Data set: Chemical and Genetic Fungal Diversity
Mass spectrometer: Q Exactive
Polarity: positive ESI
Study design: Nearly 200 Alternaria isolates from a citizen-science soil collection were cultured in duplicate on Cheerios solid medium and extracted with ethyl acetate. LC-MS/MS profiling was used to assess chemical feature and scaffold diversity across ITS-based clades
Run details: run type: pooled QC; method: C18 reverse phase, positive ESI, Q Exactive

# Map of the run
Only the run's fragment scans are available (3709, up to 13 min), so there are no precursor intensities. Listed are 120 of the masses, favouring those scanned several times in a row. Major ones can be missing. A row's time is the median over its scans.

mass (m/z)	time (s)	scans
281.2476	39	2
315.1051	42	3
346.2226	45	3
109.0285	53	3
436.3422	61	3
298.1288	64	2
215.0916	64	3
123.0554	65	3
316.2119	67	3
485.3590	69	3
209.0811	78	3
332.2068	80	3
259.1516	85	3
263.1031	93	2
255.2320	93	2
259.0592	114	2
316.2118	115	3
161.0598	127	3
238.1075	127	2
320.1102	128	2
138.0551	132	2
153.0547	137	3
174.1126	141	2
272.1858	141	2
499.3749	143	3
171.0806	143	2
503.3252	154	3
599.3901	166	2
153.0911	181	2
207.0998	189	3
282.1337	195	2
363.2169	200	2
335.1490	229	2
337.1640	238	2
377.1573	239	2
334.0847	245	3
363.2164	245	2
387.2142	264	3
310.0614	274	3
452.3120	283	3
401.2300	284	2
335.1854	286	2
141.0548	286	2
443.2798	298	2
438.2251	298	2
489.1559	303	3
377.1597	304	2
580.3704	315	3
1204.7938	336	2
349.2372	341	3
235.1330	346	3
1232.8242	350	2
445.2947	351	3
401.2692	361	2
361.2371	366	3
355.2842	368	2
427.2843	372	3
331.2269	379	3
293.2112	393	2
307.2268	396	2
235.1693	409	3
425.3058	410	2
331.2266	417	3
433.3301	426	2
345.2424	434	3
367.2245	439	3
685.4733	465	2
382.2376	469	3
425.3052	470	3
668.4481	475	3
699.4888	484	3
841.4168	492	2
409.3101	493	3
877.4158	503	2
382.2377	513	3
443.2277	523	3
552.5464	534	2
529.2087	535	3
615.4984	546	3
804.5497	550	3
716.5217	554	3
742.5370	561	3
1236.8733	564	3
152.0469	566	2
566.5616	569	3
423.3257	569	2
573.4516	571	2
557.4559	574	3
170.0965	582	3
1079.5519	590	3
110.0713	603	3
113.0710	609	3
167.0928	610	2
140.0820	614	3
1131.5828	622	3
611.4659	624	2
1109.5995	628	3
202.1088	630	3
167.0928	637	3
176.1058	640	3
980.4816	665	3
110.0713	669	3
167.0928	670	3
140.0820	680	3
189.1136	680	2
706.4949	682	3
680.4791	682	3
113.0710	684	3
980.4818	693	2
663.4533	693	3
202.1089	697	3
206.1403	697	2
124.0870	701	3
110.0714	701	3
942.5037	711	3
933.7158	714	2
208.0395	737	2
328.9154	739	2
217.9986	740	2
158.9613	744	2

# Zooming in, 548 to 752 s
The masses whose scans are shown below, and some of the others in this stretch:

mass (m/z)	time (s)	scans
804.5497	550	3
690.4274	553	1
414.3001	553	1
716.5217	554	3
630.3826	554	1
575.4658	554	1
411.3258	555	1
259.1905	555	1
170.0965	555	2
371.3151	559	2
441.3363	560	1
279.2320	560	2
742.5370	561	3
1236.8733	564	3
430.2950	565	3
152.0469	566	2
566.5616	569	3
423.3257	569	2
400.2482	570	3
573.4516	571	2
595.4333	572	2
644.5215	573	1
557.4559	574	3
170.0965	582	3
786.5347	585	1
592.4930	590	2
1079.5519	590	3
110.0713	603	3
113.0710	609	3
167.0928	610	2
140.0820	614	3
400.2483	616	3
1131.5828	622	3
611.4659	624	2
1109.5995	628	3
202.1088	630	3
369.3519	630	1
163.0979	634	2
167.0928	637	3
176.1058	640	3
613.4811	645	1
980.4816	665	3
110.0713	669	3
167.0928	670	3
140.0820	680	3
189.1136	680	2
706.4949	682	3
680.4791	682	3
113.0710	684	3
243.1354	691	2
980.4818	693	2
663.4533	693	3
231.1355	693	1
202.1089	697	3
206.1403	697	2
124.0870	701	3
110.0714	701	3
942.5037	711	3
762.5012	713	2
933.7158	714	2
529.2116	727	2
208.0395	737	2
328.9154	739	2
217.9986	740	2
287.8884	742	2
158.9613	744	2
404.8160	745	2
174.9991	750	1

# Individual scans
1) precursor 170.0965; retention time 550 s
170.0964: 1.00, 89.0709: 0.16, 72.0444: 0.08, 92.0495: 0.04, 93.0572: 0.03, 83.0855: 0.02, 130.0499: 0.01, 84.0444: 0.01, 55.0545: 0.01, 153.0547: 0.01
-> Ion formula C12H12N+; adduct and structure open.

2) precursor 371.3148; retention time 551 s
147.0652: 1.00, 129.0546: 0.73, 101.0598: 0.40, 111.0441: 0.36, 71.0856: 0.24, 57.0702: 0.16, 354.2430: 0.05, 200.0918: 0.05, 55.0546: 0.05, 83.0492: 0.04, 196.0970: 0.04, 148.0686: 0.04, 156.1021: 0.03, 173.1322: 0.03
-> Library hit: Di(2-ethylhexyl) adipate; C22H42O4; [M+H]+; CCCCC(CC)COC(=O)CCCCC(=O)OCC(CC)CCCC.
Annotated peaks:
  55.0546 C4H7+
  57.0702 C4H9+ (piece *CCCC)
  71.0856 C5H11+
  101.0598 C5H9O2+
  111.0441 C6H7O2+
  129.0546 C6H9O3+
  147.0652 C6H11O4+

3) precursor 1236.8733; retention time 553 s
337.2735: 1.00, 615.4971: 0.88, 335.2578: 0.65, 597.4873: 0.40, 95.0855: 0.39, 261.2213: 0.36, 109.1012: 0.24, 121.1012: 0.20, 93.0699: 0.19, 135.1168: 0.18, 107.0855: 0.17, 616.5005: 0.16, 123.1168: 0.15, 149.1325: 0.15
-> Low-mass fragments fit 149.1325 C11H17+, 135.1168 C10H15+, 123.1168 C9H15+, 121.1012 C9H13+, 109.1012 C8H13+, 107.0855 C8H11+, 95.0855 C7H11+, 93.0699 C7H9+. Formula: undetermined. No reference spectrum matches.

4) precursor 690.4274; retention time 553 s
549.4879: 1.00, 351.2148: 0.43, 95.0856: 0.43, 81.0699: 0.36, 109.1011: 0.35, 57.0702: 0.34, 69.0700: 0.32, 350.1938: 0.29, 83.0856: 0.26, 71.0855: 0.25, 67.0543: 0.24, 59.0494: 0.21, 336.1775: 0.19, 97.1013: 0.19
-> Ion formula probably C35H61N3NaO9+. A better scan would help confirm this.
Possible structures for C35H61N3O9 [M+Na]+ (probability):
  CCC(C)C1C(=O)OC(C(C)C)C(=O)N(C)C(CC(C)C)C(=O)OC(C(C)C)C(=O)N(C)C(C(C)C)C(=O)OC(C(C)C)C(=O)N1C: 0.10
  Enniatin A1, CCC(C)C1C(=O)OC(C(C)C)C(=O)N(C)C(C(C)CC)C(=O)OC(C(C)C)C(=O)N(C)C(C(C)C)C(=O)OC(C(C)C)C(=O)N1C: 0.07
  CCC(C)C1OC(=O)C(C(C)C)N(C)C(=O)C(C(C)C)OC(=O)C(CC(C)C)N(C)C(=O)C(C(C)C)OC(=O)C(C(C)C)N(C)C1=O: 0.05
  Enniatin E, CCC(C)C1C(=O)OC(C(C)C)C(=O)N(C)C(C(C)C)C(=O)OC(C(C)C)C(=O)N(C)C(CC(C)C)C(=O)OC(C(C)C)C(=O)N1C: 0.03
  not listed: 0.75
Annotated peaks:
  57.0702 C4H9+
  59.0494 C3H7O+
  67.0543 C5H7+
  69.0700 C5H9+
  71.0855 C5H11+
  81.0699 C6H9+
  83.0856 C6H11+
  95.0856 C7H11+
  97.1013 C7H13+
  109.1011 C8H13+
  350.1938 C17H29NNaO5+
  351.2148 C18H32NaO5+

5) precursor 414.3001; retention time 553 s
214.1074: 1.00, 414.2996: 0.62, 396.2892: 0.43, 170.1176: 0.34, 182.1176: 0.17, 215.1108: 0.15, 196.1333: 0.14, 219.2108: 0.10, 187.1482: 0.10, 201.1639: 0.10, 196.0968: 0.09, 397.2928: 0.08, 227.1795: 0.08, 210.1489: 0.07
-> Likely formula C26H39NO3 ([M+H]+, ion C26H40NO3+).
Possible structures for C26H39NO3 [M+H]+ (probability):
  CC=C(C)C1C=CC2CC(C)CC(C)C2C1C(O)=C1C(=O)C(C(C)CC)N(C)C1=O: 0.28
  Trichobotrysin E, CC=C(C)C1C(C)=CC2CCCC(C)C2C1C(O)=C1C(=O)C(C(C)CC)N(C)C1=O: 0.17
  not listed: 0.55
Annotated peaks:
  170.1176 C9H16NO2+
  182.1176 C10H16NO2+
  187.1482 C14H19+
  196.0968 C10H14NO3+
  196.1333 C11H18NO2+
  201.1639 C15H21+
  210.1489 C12H20NO2+
  219.2108 C16H27+
  227.1795 C17H23+
  396.2892 C26H38NO2+ (loss of H2O)
  414.2996 precursor

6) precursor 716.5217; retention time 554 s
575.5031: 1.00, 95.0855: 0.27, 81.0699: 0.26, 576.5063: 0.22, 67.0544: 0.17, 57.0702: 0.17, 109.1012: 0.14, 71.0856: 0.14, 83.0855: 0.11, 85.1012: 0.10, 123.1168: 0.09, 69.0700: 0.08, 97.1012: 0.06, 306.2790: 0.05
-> phosphatidylethanolamine; PE 34:2; C39H74NO8P; [M+H]+. Sum composition; the individual chains are not resolved.
Annotated peaks:
  57.0702 C4H9+
  67.0544 C5H7+
  69.0700 C5H9+
  71.0856 C5H11+
  81.0699 C6H9+
  83.0855 C6H11+
  85.1012 C6H13+
  95.0855 C7H11+
  97.1012 C7H13+
  109.1012 C8H13+
  123.1168 C9H15+
  306.2790 C20H36NO+
  575.5031 C37H67O4+

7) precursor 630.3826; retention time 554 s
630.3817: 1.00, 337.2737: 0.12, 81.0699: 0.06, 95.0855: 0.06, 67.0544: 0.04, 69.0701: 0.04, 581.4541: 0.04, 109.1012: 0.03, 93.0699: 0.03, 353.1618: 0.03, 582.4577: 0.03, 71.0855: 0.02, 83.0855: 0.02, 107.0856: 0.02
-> Ion formula probably C31H53N5NaO7+.
Annotated peaks:
  67.0544 C5H7+
  69.0701 C5H9+
  71.0855 C5H11+
  81.0699 C6H9+
  83.0855 C6H11+
  93.0699 C7H9+
  95.0855 C7H11+
  107.0856 C8H11+
  109.1012 C8H13+
  337.2737 C21H37O3+
  630.3817 precursor

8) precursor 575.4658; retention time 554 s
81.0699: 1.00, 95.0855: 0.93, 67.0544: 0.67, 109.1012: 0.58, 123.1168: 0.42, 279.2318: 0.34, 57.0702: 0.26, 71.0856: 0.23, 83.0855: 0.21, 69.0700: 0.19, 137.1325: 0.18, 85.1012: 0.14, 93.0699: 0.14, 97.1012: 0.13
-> Ion formula probably C36H63O5+.
Annotated peaks:
  57.0702 C4H9+
  67.0544 C5H7+
  69.0700 C5H9+
  71.0856 C5H11+
  81.0699 C6H9+
  83.0855 C6H11+
  85.1012 C6H13+
  93.0699 C7H9+
  95.0855 C7H11+
  97.1012 C7H13+
  109.1012 C8H13+
  123.1168 C9H15+
  137.1325 C10H17+
  279.2318 C18H31O2+

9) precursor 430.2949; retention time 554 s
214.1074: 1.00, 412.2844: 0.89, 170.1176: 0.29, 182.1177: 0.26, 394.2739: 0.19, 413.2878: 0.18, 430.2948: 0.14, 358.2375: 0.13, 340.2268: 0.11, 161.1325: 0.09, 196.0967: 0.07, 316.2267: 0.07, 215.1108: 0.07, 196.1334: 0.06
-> Level 2: C26H39NO4 | [M+H]+ | CCC(C)c1c(O)c(C(=O)C2C3C(C)CC(C)CC3C=CC2C2(C)OC2C)c(O)n1C.
Annotated peaks:
  161.1325 C12H17+
  170.1176 C9H16NO2+ (piece *c1c(O)c(C(C)CC)n(C)c1O)
  182.1177 C10H16NO2+
  196.0967 C10H14NO3+ (piece *C(=O)c1c(O)c(C(C)CC)n(C)c1O)
  196.1334 C11H18NO2+
  214.1074 C10H16NO4+
  316.2267 C20H30NO2+
  340.2268 C22H30NO2+ (loss of C4H10O2)
  358.2375 C22H32NO3+ (piece *C1C=CC2CC(C)CC(C)C2C1C(=O)c1c(O)c(C(C)CC)n(C)c1O)
  394.2739 C26H36NO2+ (loss of 2 H2O)
  412.2844 C26H38NO3+ (loss of H2O)
  430.2948 precursor

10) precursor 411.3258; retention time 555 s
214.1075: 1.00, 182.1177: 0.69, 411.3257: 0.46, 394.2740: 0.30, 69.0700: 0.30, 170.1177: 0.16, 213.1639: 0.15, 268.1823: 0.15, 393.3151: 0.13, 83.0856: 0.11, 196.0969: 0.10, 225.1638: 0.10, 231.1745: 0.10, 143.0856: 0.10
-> Ion formula C28H43O2+; adduct and structure open. A better scan would help confirm this. Some main peaks are unassigned, so the spectrum may be mixed.

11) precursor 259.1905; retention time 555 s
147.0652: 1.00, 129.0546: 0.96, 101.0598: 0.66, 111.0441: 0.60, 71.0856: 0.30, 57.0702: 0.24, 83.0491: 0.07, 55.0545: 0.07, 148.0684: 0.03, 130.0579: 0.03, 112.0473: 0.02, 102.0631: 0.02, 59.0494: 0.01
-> [M+H]+ of C14H26O4; probably Mono(2-ethylhexyl) adipate, CCCCC(CC)COC(=O)CCCCC(=O)O or a near isomer.
Possible structures for C14H26O4 [M+H]+ (probability):
  Mono(2-ethylhexyl) adipate, CCCCC(CC)COC(=O)CCCCC(=O)O: 0.40
  Diisobutyl adipate, CC(C)COC(=O)CCCCC(=O)OCC(C)C: 0.04
  not listed: 0.56
Annotated peaks:
  55.0545 C4H7+
  57.0702 C4H9+
  71.0856 C5H11+
  83.0491 C5H7O+
  101.0598 C5H9O2+
  111.0441 C6H7O2+
  129.0546 C6H9O3+
  147.0652 C6H11O4+

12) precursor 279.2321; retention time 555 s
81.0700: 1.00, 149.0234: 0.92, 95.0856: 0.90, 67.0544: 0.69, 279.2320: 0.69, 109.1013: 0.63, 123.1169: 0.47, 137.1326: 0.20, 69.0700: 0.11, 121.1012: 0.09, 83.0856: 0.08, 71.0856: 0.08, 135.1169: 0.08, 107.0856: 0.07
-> Ion formula C18H31O2+; adduct and structure open.
Annotated peaks:
  67.0544 C5H7+
  69.0700 C5H9+
  71.0856 C5H11+
  81.0700 C6H9+
  83.0856 C6H11+
  95.0856 C7H11+
  107.0856 C8H11+
  109.1013 C8H13+
  121.1012 C9H13+
  123.1169 C9H15+
  135.1169 C10H15+
  137.1326 C10H17+
  279.2320 precursor

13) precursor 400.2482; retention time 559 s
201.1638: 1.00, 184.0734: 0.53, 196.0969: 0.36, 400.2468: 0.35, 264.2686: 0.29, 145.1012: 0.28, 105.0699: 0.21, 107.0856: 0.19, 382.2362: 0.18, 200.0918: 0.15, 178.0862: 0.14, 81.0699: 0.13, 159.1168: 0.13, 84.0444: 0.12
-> [M+H]+ of C24H33NO4. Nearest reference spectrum Altersetin, CC=CC=CC1C=CC2CC(C)CCC2C1(C)C(O)=C1C(=O)C(C(C)O)N=C1O; the fit is partial, so an isomer is as likely. Ambiguous: CC=CC=CC1C=CC2CC(C)CCC2C1(C)C(=O)c1c(O)[nH]c(C(C)O)c1O fits too.
Annotated peaks:
  81.0699 C6H9+
  84.0444 C4H6NO+
  105.0699 C8H9+
  107.0856 C8H11+
  145.1012 C11H13+
  159.1168 C12H15+
  178.0862 C10H12NO2+
  196.0969 C10H14NO3+
  201.1638 C15H21+
  400.2468 precursor

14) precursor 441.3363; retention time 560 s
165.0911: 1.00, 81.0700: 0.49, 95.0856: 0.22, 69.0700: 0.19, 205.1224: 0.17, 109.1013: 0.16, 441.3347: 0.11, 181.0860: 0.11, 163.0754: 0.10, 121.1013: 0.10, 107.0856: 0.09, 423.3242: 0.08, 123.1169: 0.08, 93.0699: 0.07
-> Likely formula C29H44O3 ([M+H]+, ion C29H45O3+).
Possible structures for C29H44O3 [M+H]+ (probability):
  Vatiquinone, CC(C)=CCCC(C)=CCCC(C)=CCCC(C)(O)CCC1=C(C)C(=O)C(C)=C(C)C1=O: 0.41
  13'-hydroxy-alpha-tocotrienol, CC(=CCCC(C)=CCCC(C)=CCCC1(C)CCc2c(C)c(O)c(C)c(C)c2O1)CO: 0.13
  CC(C)=CCCC(C)=CCCC(C)=CCCC1(C)CCc2c(CO)c(O)c(C)c(C)c2O1: 0.06
  not listed: 0.40
Annotated peaks:
  69.0700 C5H9+
  81.0700 C6H9+
  93.0699 C7H9+
  95.0856 C7H11+
  107.0856 C8H11+
  109.1013 C8H13+
  121.1013 C9H13+
  123.1169 C9H15+
  163.0754 C10H11O2+
  165.0911 C10H13O2+
  181.0860 C10H13O3+
  205.1224 C13H17O2+
  441.3347 precursor

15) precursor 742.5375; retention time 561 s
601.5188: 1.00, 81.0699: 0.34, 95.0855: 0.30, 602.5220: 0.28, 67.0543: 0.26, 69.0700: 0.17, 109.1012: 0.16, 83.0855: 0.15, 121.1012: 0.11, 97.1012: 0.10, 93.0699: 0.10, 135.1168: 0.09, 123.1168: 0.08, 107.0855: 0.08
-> PE 36:3, C41H76NO8P, [M+H]+; phosphatidylethanolamine by its class-specific fragments.
Annotated peaks:
  67.0543 C5H7+
  69.0700 C5H9+
  81.0699 C6H9+
  83.0855 C6H11+
  93.0699 C7H9+
  95.0855 C7H11+
  97.1012 C7H13+
  107.0855 C8H11+
  109.1012 C8H13+
  121.1012 C9H13+
  123.1168 C9H15+
  135.1168 C10H15+
  601.5188 C39H69O4+

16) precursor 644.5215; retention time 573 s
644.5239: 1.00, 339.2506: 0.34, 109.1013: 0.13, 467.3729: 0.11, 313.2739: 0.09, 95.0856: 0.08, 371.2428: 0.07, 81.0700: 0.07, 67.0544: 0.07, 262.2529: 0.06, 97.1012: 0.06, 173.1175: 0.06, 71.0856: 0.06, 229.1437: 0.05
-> Ion formula C38H71NNaO5+; adduct and structure open. This ion alone may not settle the call.
Annotated peaks:
  67.0544 C5H7+
  71.0856 C5H11+
  81.0700 C6H9+
  95.0856 C7H11+
  97.1012 C7H13+
  109.1013 C8H13+
  173.1175 C9H17O3+
  229.1437 C12H21O4+
  262.2529 C18H32N+
  313.2739 C19H37O3+
  339.2506 C18H36NaO4+
  467.3729 C28H51O5+
  644.5239 precursor

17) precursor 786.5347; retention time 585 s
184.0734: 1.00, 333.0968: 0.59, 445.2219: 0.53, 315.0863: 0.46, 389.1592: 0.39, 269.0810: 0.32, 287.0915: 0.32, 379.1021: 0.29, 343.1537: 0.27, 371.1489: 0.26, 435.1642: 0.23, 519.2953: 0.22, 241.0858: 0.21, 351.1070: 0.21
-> Formula: undetermined. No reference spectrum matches.

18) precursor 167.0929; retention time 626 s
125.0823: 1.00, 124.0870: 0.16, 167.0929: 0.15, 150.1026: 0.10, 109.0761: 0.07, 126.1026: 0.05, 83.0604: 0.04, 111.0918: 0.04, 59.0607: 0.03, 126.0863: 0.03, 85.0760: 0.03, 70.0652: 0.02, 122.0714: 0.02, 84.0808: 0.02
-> Likely formula C7H10N4O ([M+H]+, ion C7H11N4O+).
Possible structures for C7H10N4O [M+H]+ (probability):
  CC(=O)Nc1nc(C)nc(C)n1 (in silico): 0.06
  CC(=O)Nc1nnc(C)c(C)n1 (in silico): 0.05
  N-[6-(methylamino)pyrimidin-4-yl]acetamide, CNc1cc(NC(C)=O)ncn1: 0.04
  not listed: 0.85
Annotated peaks:
  109.0761 C6H9N2+ (loss of CH2N2O)
  124.0870 C6H10N3+ (loss of HNCO)
  125.0823 C5H9N4+ (loss of C2H2O)
  167.0929 precursor

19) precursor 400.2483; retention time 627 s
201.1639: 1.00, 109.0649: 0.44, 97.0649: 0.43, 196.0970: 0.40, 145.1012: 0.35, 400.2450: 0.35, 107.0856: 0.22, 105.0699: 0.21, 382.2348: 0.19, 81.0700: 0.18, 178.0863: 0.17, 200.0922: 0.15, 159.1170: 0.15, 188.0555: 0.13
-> Level 3: C24H33NO4 | [M+H]+ | Altersetin or isomer | CC=CC=CC1C=CC2CC(C)CCC2C1(C)C(O)=C1C(=O)C(C(C)O)N=C1O Could also be CC=CC=CC1C=CC2CC(C)CCC2C1(C)C(=O)c1c(O)[nH]c(C(C)O)c1O.
Annotated peaks:
  81.0700 C6H9+
  105.0699 C8H9+
  107.0856 C8H11+
  145.1012 C11H13+
  159.1170 C12H15+
  178.0863 C10H12NO2+
  196.0970 C10H14NO3+
  201.1639 C15H21+
  400.2450 precursor

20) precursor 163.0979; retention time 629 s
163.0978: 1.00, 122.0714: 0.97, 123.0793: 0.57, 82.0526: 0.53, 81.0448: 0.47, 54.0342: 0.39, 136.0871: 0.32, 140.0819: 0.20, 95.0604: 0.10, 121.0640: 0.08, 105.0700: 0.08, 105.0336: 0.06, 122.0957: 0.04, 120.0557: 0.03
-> Ion formula C8H11N4+; adduct and structure open.
Annotated peaks:
  54.0342 C3H4N+
  81.0448 C4H5N2+ (loss of C4H6N2)
  95.0604 C5H7N2+ (loss of C3H4N2)
  122.0714 C6H8N3+ (loss of C2H3N)
  123.0793 C6H9N3+•
  136.0871 C7H10N3+ (loss of HCN)
  163.0978 precursor

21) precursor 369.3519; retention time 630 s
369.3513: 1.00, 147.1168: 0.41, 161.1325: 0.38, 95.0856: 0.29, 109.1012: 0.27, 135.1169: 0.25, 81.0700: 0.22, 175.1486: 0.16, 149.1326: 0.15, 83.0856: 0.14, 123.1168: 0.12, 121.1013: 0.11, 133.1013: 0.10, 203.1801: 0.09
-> Ion formula C27H45+; adduct and structure open. Class: Steroids and steroid derivatives.
Annotated peaks:
  81.0700 C6H9+
  83.0856 C6H11+
  95.0856 C7H11+
  109.1012 C8H13+
  121.1013 C9H13+
  123.1168 C9H15+
  133.1013 C10H13+
  135.1169 C10H15+
  147.1168 C11H15+
  149.1326 C11H17+
  161.1325 C12H17+
  175.1486 C13H19+
  203.1801 C15H23+
  369.3513 precursor

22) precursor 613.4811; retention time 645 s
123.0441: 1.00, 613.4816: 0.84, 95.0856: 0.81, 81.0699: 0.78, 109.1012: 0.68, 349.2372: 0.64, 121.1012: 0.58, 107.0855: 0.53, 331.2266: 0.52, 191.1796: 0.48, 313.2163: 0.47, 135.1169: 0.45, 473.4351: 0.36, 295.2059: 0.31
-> Ion formula C37H66NaO5+; adduct and structure open. This ion alone may not settle the call.
Annotated peaks:
  81.0699 C6H9+
  95.0856 C7H11+
  107.0855 C8H11+
  109.1012 C8H13+
  121.1012 C9H13+
  123.0441 C7H7O2+
  135.1169 C10H15+
  191.1796 C14H23+
  295.2059 C21H27O+
  313.2163 C21H29O2+
  331.2266 C21H31O3+
  349.2372 C21H33O4+
  473.4351 C32H57O2+
  613.4816 precursor

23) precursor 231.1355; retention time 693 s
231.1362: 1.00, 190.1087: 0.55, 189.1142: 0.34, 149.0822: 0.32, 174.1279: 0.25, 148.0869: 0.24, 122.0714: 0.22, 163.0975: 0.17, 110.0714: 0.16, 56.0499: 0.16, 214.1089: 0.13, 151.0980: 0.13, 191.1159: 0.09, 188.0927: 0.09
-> Ion formula C11H15N6+; adduct and structure open. This ion alone may not settle the call.
Annotated peaks:
  56.0499 C3H6N+
  110.0714 C5H8N3+
  122.0714 C6H8N3+
  148.0869 C8H10N3+ (loss of C3H5N3)
  149.0822 C7H9N4+ (loss of C4H6N2)
  151.0980 C7H11N4+ (loss of C4H4N2)
  163.0975 C8H11N4+ (loss of C3H4N2)
  188.0927 C9H10N5+ (loss of C2H5N)
  189.1142 C10H13N4+ (loss of CH2N2)
  190.1087 C9H12N5+ (loss of C2H3N)
  214.1089 C11H12N5+ (loss of NH3)
  231.1362 precursor

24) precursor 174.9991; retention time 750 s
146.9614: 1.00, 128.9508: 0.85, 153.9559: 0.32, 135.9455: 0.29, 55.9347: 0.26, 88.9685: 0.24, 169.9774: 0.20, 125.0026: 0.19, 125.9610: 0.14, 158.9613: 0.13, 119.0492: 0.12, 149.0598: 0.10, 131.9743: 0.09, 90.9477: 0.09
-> Likely inorganic or metal-containing ion.

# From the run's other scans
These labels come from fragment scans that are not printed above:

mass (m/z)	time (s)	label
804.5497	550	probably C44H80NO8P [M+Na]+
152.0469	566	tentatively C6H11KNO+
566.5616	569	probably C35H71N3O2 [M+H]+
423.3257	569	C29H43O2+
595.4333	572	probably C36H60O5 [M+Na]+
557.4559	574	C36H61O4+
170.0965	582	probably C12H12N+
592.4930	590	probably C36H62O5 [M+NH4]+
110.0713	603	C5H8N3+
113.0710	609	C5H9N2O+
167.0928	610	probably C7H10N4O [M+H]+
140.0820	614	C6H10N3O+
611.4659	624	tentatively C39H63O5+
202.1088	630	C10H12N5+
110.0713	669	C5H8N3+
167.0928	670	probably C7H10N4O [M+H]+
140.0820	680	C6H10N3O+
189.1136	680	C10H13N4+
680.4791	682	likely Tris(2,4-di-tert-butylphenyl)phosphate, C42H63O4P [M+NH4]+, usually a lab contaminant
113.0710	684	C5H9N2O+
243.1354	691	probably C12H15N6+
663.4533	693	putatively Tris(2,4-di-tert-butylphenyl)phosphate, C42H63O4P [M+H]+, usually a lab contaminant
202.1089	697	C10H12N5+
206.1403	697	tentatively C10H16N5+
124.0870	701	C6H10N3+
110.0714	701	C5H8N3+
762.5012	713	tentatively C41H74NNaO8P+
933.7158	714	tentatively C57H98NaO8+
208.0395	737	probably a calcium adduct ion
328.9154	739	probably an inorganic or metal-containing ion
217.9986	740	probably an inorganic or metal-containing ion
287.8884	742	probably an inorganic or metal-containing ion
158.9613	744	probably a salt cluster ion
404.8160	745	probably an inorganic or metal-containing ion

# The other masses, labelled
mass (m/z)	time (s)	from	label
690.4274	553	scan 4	tentatively C35H61N3NaO9+
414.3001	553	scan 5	probably C26H39NO3 [M+H]+
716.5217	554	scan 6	PE 34:2, C39H74NO8P [M+H]+
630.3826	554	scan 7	tentatively C31H53N5NaO7+
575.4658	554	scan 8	tentatively C36H63O5+
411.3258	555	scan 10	probably C28H43O2+ (the spectrum may be mixed)
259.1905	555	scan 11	likely Mono(2-ethylhexyl) adipate or an isomer, C14H26O4 [M+H]+, usually a lab contaminant
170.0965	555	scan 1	probably C12H12N+
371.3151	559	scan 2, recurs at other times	putatively Di(2-ethylhexyl) adipate, C22H42O4 [M+H]+, usually a lab contaminant (perhaps background, or a peak's tail)
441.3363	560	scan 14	probably C29H44O3 [M+H]+
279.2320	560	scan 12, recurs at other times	C18H31O2+ (perhaps background, or a peak's tail)
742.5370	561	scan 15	PE 36:3, C41H76NO8P [M+H]+
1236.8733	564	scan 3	no label
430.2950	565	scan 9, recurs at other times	putatively CCC(C)c1c(O)c(C(=O)C2C3C(C)CC(C)CC3C=CC2C2(C)OC2C)c(O)n1C, C26H39NO4 [M+H]+ (perhaps background, or a peak's tail)
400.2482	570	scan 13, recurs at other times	tentatively Altersetin or an isomer, C24H33NO4 [M+H]+ (perhaps background, or a peak's tail)
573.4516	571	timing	probably [M+H]+ of the molecule that gives 595.4333 (C36H60O5)
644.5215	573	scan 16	probably C38H71NNaO5+
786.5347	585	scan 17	no label
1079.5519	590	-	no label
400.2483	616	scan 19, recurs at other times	tentatively Altersetin or an isomer, C24H33NO4 [M+H]+ (perhaps background, or a peak's tail)
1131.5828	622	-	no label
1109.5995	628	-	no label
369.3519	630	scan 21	C27H45+
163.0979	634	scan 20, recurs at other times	C8H11N4+ (perhaps background, or a peak's tail)
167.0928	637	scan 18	probably C7H10N4O [M+H]+
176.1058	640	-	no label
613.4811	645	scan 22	probably C37H66NaO5+
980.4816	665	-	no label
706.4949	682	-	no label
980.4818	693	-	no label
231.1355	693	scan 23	probably C11H15N6+
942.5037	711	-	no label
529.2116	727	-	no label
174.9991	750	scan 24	probably an inorganic or metal-containing ion

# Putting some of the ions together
- At 572 s, 2 masses probably come from one molecule, C36H60O5: 595.4333 [M+Na]+ and 573.4516 [M+H]+.